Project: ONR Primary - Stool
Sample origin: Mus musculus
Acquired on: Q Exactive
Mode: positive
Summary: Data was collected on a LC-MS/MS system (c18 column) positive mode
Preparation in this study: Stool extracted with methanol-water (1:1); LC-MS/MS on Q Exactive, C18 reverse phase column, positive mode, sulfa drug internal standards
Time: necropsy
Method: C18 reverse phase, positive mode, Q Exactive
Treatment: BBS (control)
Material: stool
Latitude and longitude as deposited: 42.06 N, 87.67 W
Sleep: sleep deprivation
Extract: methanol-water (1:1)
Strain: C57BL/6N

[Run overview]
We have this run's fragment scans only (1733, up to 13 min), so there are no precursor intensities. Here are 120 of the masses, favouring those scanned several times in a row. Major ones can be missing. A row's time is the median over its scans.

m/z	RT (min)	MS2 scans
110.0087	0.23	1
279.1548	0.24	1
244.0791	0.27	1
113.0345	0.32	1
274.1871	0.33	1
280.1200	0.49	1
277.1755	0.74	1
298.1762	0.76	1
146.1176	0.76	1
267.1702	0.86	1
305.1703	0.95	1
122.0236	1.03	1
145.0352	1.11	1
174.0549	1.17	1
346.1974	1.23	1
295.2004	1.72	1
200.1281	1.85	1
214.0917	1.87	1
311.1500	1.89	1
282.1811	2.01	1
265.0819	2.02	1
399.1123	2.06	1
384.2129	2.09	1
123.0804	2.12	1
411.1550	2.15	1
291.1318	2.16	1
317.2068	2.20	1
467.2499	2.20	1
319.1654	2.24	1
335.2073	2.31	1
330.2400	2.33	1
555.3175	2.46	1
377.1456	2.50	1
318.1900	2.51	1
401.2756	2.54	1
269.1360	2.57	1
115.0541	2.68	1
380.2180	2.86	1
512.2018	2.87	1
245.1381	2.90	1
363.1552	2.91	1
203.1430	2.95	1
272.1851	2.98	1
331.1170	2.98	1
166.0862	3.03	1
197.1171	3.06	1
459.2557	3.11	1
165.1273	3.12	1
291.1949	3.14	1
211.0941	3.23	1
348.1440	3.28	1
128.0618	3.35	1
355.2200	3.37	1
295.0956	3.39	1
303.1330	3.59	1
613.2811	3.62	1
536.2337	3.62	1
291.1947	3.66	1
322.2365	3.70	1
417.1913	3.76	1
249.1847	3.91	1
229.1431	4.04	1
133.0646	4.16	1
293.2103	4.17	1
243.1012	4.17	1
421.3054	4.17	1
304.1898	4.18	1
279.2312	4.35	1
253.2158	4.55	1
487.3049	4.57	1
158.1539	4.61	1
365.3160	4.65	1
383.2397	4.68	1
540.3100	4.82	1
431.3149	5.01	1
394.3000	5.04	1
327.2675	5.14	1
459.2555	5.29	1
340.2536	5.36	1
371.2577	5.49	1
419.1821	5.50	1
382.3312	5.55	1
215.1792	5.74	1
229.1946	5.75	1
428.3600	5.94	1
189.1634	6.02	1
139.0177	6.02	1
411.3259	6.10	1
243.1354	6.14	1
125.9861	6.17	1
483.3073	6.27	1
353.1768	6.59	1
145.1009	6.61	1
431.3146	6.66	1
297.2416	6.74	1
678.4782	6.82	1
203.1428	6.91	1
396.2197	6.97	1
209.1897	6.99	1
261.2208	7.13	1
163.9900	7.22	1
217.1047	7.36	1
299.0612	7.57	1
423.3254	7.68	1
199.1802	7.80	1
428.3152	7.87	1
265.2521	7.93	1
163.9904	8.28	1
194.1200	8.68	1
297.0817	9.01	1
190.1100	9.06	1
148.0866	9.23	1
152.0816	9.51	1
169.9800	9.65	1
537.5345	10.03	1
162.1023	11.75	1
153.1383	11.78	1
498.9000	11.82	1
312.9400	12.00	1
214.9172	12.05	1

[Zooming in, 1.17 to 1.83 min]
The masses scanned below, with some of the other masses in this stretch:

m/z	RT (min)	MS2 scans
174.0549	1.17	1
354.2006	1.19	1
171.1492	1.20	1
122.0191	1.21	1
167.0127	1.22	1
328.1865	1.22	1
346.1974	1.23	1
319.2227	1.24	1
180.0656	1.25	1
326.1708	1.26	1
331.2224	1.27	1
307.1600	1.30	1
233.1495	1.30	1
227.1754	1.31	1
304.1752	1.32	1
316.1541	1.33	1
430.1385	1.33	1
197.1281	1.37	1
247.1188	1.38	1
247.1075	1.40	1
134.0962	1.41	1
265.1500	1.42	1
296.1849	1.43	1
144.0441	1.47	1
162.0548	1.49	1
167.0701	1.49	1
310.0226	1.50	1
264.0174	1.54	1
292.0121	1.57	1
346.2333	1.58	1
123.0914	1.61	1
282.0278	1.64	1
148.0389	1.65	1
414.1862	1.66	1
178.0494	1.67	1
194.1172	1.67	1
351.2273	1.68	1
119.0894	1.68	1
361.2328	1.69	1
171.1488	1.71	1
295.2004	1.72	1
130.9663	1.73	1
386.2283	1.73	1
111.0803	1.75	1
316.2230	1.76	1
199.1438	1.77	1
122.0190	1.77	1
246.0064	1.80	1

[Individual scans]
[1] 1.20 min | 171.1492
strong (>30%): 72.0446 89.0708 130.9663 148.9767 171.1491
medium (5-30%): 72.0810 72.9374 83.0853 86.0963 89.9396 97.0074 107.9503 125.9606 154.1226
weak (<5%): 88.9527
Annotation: Tentative composition C9H19N2O+.

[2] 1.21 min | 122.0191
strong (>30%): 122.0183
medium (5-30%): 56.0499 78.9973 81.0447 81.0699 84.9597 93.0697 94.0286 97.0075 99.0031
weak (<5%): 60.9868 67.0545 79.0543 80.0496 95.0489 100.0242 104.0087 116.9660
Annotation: No formula scored well. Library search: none.

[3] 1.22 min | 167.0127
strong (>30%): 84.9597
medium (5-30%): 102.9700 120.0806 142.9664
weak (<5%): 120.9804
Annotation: Likely calcium adduct ion: CaC5H7N2O2+.

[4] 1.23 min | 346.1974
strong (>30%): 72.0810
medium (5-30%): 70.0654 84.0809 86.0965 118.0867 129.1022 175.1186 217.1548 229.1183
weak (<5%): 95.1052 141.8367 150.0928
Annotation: Ion C15H28N3O6+, likely [M+H]+ of C15H27N3O6; structure open. Class: Carboxylic acids and derivatives.
Annotated peaks: 229.1183 = C10H17N2O4+; 217.1548 = C10H21N2O3+; 129.1022 = C6H13N2O+; 118.0867 = C5H12NO2+; 86.0965 = C5H12N+; 84.0809 = C5H10N+; 72.0810 = C4H10N+; 70.0654 = C4H8N+

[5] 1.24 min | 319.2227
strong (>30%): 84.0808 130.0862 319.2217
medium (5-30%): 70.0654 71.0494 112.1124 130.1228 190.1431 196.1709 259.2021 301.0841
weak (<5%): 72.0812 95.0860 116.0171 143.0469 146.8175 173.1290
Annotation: Ion C15H31N2O5+, likely [M+H]+ of C15H30N2O5; structure open. Class: Carboxylic acids and derivatives.
Possible structures for C15H30N2O5 [M+H]+ (probability): Pegvaliase, COCCOCCCCCC(=O)NCCCCC(N)C(=O)O (35%); other (65%)
Annotated peaks: 319.2217 = C15H31N2O5+ (precursor); 259.2021 = C13H27N2O3+; 190.1431 = C9H20NO3+; 173.1290 = C8H17N2O2+; 130.1228 = C7H16NO+; 130.0862 = C6H12NO2+; 112.1124 = C7H14N+; 95.0860 = C7H11+; 84.0808 = C5H10N+; 72.0812 = C4H10N+; 71.0494 = C4H7O+; 70.0654 = C4H8N+

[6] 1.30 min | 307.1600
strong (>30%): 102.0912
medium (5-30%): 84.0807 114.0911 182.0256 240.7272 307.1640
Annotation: Low-mass fragments fit 114.0911 C6H12NO+, 102.0912 C5H12NO+, 84.0807 C5H10N+. No formula scored well. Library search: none.

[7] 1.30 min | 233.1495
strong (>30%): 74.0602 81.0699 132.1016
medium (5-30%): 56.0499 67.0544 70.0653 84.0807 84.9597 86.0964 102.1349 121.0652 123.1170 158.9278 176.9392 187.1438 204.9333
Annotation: Ion C10H21N2O4+, likely [M+H]+ of C10H20N2O4; structure open. Class: Carboxylic acids and derivatives.
Annotated peaks: 187.1438 = C9H19N2O2+; 132.1016 = C6H14NO2+; 123.1170 = C9H15+; 121.0652 = C8H9O+; 86.0964 = C5H12N+; 84.0807 = C5H10N+; 81.0699 = C6H9+; 74.0602 = C3H8NO+; 70.0653 = C4H8N+; 67.0544 = C5H7+; 56.0499 = C3H6N+

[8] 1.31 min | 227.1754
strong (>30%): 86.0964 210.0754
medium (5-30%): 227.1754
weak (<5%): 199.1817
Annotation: [M+H-H2O]+ of C12H24N2O3; a weak lead is Leucylleucine, CC(C)CC(N)C(=O)NC(CC(C)C)C(=O)O or something close to it. Class: Carboxylic acids and derivatives.
Possible structures (probability): Leucylleucine, CC(C)CC(N)C(=O)NC(CC(C)C)C(=O)O as [M+H-H2O]+ (14%); Cyclo(L-leucyl-leucyl), CC(C)CC1NC(=O)C(CC(C)C)NC1=O as [M+H]+ (14%); other (72%)
Annotated peaks: 227.1754 = C12H23N2O2+ (precursor); 86.0964 = C5H12N+

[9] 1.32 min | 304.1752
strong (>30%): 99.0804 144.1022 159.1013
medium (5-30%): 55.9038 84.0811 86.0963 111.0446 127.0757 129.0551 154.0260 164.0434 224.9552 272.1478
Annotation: Composition C14H26NO6+; not identified further.
Annotated peaks: 159.1013 = C8H15O3+; 144.1022 = C7H14NO2+; 129.0551 = C6H9O3+; 127.0757 = C7H11O2+; 111.0446 = C6H7O2+; 99.0804 = C6H11O+; 86.0963 = C5H12N+; 84.0811 = C5H10N+

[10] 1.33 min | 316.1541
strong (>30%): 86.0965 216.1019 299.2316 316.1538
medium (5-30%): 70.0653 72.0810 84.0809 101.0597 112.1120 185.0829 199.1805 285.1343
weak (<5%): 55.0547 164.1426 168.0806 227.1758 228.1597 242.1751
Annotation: Tentative composition C18H22NO4+.
Annotated peaks: 316.1538 = C18H22NO4+ (precursor); 216.1019 = C13H14NO2+; 185.0829 = C12H11NO+•; 168.0806 = C12H10N+; 164.1426 = C11H18N+; 112.1120 = C7H14N+; 101.0597 = C5H9O2+; 86.0965 = C5H12N+; 84.0809 = C5H10N+; 72.0810 = C4H10N+; 70.0653 = C4H8N+; 55.0547 = C4H7+

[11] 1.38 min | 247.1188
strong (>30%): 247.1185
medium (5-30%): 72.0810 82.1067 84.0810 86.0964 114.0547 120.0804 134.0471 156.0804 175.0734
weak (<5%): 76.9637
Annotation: Formula only (level 4): ion C12H15N4O2+; adduct uncertain.
Annotated peaks: 247.1185 = C12H15N4O2+ (precursor); 175.0734 = C9H9N3O+•; 156.0804 = C11H10N+; 134.0471 = C7H6N2O+•; 120.0804 = C8H10N+; 114.0547 = C5H8NO2+; 84.0810 = C5H10N+; 72.0810 = C4H10N+

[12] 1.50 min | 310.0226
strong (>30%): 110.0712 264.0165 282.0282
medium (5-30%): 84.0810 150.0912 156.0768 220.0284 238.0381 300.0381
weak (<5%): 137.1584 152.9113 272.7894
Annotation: Precursor loses CO to 282.0282, CH2O2 to 264.0165. Low-mass fragments fit 84.0810 C5H10N+. Ranked ion formulas (unconfirmed): C12H9ClN3O5+, score 0.12. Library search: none.

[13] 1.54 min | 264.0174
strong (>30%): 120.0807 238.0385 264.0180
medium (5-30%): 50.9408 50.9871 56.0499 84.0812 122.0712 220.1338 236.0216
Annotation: Precursor loses CO to 236.0216. Low-mass fragments fit 56.0499 C3H6N+. No formula scored well. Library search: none.

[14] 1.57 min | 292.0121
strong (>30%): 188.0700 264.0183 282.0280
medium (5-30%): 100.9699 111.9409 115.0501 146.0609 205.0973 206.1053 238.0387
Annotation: Precursor loses CO to 264.0183. No formula scored well. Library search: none.

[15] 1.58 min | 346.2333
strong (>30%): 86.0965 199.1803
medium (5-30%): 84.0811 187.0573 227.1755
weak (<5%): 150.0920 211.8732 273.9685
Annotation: Ion C16H32N3O5+, likely [M+H]+ of C16H31N3O5; structure open. Class: Polypeptides.
Annotated peaks: 227.1755 = C12H23N2O2+; 199.1803 = C11H23N2O+; 150.0920 = C9H12NO+; 86.0965 = C5H12N+; 84.0811 = C5H10N+

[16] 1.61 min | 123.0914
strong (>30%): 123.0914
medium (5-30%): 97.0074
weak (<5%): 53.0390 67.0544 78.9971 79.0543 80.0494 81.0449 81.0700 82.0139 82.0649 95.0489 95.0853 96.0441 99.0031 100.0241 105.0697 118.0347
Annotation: Tentative composition C7H11N2+.

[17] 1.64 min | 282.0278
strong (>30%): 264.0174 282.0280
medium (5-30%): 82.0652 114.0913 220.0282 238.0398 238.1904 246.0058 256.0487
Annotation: Precursor loses H2O to 264.0174. Ranked ion formulas (unconfirmed): C8H12NO8S+, score 0.78. The first would be C8H11NO8S as [M+H]+. Assuming C8H12NO8S+: assigned product ions: 264.0174 C8H10NO7S+, 246.0058 C8H8NO6S+, 220.0282 C7H10NO5S+, 114.0913 C6H12NO+, 82.0652 C5H8N+. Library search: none.

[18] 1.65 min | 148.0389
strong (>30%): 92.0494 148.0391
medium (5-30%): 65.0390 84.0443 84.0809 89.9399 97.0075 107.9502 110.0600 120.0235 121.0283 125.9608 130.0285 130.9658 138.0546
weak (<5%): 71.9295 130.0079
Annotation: Composition C8H6NO2+; not identified further.

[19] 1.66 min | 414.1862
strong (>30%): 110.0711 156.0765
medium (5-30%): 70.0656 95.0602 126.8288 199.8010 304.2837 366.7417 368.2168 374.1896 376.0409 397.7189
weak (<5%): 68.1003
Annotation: Ion C18H28N3O8+, likely [M+H]+ of C18H27N3O8; structure open. A better scan would help confirm this.
Possible structures for C18H27N3O8 [M+H]+ (probability): CC(C)OC(=O)CC(O)(CC(=O)NC(Cc1cnc[nH]1)C(=O)O)C(=O)OC(C)C (in silico) (9%); CC(C)OC(=O)CC(O)(CC(=O)OC(C)C)C(=O)NC(Cc1cnc[nH]1)C(=O)O (in silico) (5%); other (86%)
Annotated peaks: 156.0765 = C6H10N3O2+; 110.0711 = C5H8N3+; 95.0602 = C5H7N2+; 70.0656 = C4H8N+

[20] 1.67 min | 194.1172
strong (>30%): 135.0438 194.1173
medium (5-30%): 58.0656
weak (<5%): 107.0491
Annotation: Ion C11H16NO2+, likely [M]+ of C11H16NO2; structure open.
Possible structures for C11H16NO2 [M]+ (probability): (4-carboxyphenyl)methyl-trimethylazanium, C[N+](C)(C)Cc1ccc(C(=O)O)cc1 (50%); (3-carboxyphenyl)methyl-trimethylazanium, C[N+](C)(C)Cc1cccc(C(=O)O)c1 (6%); other (44%)
Annotated peaks: 194.1173 = C11H16NO2+ (precursor); 135.0438 = C8H7O2+; 107.0491 = C7H7O+; 58.0656 = C3H8N+

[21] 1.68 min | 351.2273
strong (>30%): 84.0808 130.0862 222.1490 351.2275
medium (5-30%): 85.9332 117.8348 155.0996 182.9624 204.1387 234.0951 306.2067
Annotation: Ranked ion formulas (unconfirmed): C19H31N2O4+, score 0.86. The first would be C19H30N2O4 as [M+H]+. Assuming C19H31N2O4+: fragments: 306.2067 C18H28NO3+, 222.1490 C13H20NO2+, 204.1387 C13H18NO+, 130.0862 C6H12NO2+, 84.0808 C5H10N+. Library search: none.

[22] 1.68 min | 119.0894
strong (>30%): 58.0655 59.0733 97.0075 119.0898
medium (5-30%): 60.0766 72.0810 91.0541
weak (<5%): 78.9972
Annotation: No formula scored well. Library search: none.

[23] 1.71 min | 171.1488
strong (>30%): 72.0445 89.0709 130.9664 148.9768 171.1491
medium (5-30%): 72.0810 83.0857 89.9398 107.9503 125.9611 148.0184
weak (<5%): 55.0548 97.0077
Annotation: Tentative composition C9H19N2O+.

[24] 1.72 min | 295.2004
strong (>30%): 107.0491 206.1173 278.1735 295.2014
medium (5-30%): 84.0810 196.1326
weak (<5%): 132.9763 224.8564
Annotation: Composition C16H27N2O3+; not identified further. A better scan would help confirm this.
Annotated peaks: 295.2014 = C16H27N2O3+ (precursor); 206.1173 = C12H16NO2+; 196.1326 = C11H18NO2+; 107.0491 = C7H7O+; 84.0810 = C5H10N+

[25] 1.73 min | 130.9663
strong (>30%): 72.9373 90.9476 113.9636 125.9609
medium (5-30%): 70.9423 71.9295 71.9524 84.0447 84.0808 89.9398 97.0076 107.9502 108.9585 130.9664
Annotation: Reads as inorganic or metal-containing ion.

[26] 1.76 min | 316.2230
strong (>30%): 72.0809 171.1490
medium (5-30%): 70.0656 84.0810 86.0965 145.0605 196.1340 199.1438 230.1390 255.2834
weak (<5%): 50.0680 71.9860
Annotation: [M+H]+ of C15H29N3O4; a weak lead is CC(C)C(N)C(=O)NC(C(=O)NC(C(=O)O)C(C)C)C(C)C or something close to it. Class: Polypeptides.
Annotated peaks: 230.1390 = C11H20NO4+; 199.1438 = C10H19N2O2+; 196.1340 = C11H18NO2+; 171.1490 = C9H19N2O+; 145.0605 = C5H9N2O3+; 86.0965 = C5H12N+; 84.0810 = C5H10N+; 72.0809 = C4H10N+; 70.0656 = C4H8N+

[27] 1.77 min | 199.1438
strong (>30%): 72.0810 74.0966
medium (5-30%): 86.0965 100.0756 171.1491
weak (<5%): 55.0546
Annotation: Composition C10H19N2O2+; not identified further.
Annotated peaks: 171.1491 = C9H19N2O+; 100.0756 = C5H10NO+; 86.0965 = C5H12N+; 74.0966 = C4H12N+; 72.0810 = C4H10N+; 55.0546 = C4H7+

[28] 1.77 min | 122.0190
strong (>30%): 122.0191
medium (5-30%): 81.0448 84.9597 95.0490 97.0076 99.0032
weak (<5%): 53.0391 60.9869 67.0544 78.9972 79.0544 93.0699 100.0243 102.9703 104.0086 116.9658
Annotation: No formula scored well. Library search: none.

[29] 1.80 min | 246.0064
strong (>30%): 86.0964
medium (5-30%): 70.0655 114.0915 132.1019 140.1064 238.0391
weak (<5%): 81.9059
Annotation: No formula scored well. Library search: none.

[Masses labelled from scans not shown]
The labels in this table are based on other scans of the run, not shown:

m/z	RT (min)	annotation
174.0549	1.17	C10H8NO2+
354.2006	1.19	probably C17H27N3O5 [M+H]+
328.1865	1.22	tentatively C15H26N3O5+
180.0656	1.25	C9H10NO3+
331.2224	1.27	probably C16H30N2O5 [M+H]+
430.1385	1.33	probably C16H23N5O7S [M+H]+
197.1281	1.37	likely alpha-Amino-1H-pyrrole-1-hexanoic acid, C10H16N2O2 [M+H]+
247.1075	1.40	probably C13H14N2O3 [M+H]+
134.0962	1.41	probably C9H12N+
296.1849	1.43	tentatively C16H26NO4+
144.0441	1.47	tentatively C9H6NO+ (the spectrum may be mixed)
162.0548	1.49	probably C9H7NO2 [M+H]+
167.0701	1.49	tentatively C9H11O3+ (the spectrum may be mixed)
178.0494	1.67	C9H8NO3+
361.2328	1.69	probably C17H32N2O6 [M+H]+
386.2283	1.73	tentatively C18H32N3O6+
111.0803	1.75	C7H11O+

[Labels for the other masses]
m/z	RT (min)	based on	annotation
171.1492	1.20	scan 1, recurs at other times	tentatively C9H19N2O+ (perhaps background, or a peak's tail)
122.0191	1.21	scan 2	unknown
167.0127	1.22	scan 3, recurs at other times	probably a calcium adduct ion (perhaps background, or a peak's tail)
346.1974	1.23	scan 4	probably C15H27N3O6 [M+H]+
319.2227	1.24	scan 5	probably C15H30N2O5 [M+H]+
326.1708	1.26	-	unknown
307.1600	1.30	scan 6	unknown
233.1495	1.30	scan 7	probably C10H20N2O4 [M+H]+
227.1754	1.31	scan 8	tentatively Leucylleucine or an isomer, C12H24N2O3 [M+H-H2O]+
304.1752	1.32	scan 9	C14H26NO6+
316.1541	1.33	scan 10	tentatively C18H22NO4+
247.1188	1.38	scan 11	C12H15N4O2+
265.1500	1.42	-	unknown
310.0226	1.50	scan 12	unknown
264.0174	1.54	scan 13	unknown
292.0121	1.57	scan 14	unknown
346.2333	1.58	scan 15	probably C16H31N3O5 [M+H]+
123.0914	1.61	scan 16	tentatively C7H11N2+
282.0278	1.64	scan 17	unknown
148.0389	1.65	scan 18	probably C8H6NO2+
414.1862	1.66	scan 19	probably C18H27N3O8 [M+H]+
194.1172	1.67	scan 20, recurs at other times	probably C11H16NO2 [M]+ (perhaps background, or a peak's tail)
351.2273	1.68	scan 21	unknown
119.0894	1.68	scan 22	unknown
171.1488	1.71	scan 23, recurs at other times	tentatively C9H19N2O+ (perhaps background, or a peak's tail)
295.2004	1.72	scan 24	probably C16H27N2O3+
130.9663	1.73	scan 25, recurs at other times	probably an inorganic or metal-containing ion (perhaps background, or a peak's tail)
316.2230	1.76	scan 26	tentatively CC(C)C(N)C(=O)NC(C(=O)NC(C(=O)O)C(C)C)C(C)C or an isomer, C15H29N3O4 [M+H]+
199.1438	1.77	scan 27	C10H19N2O2+
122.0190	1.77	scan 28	unknown
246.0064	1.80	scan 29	unknown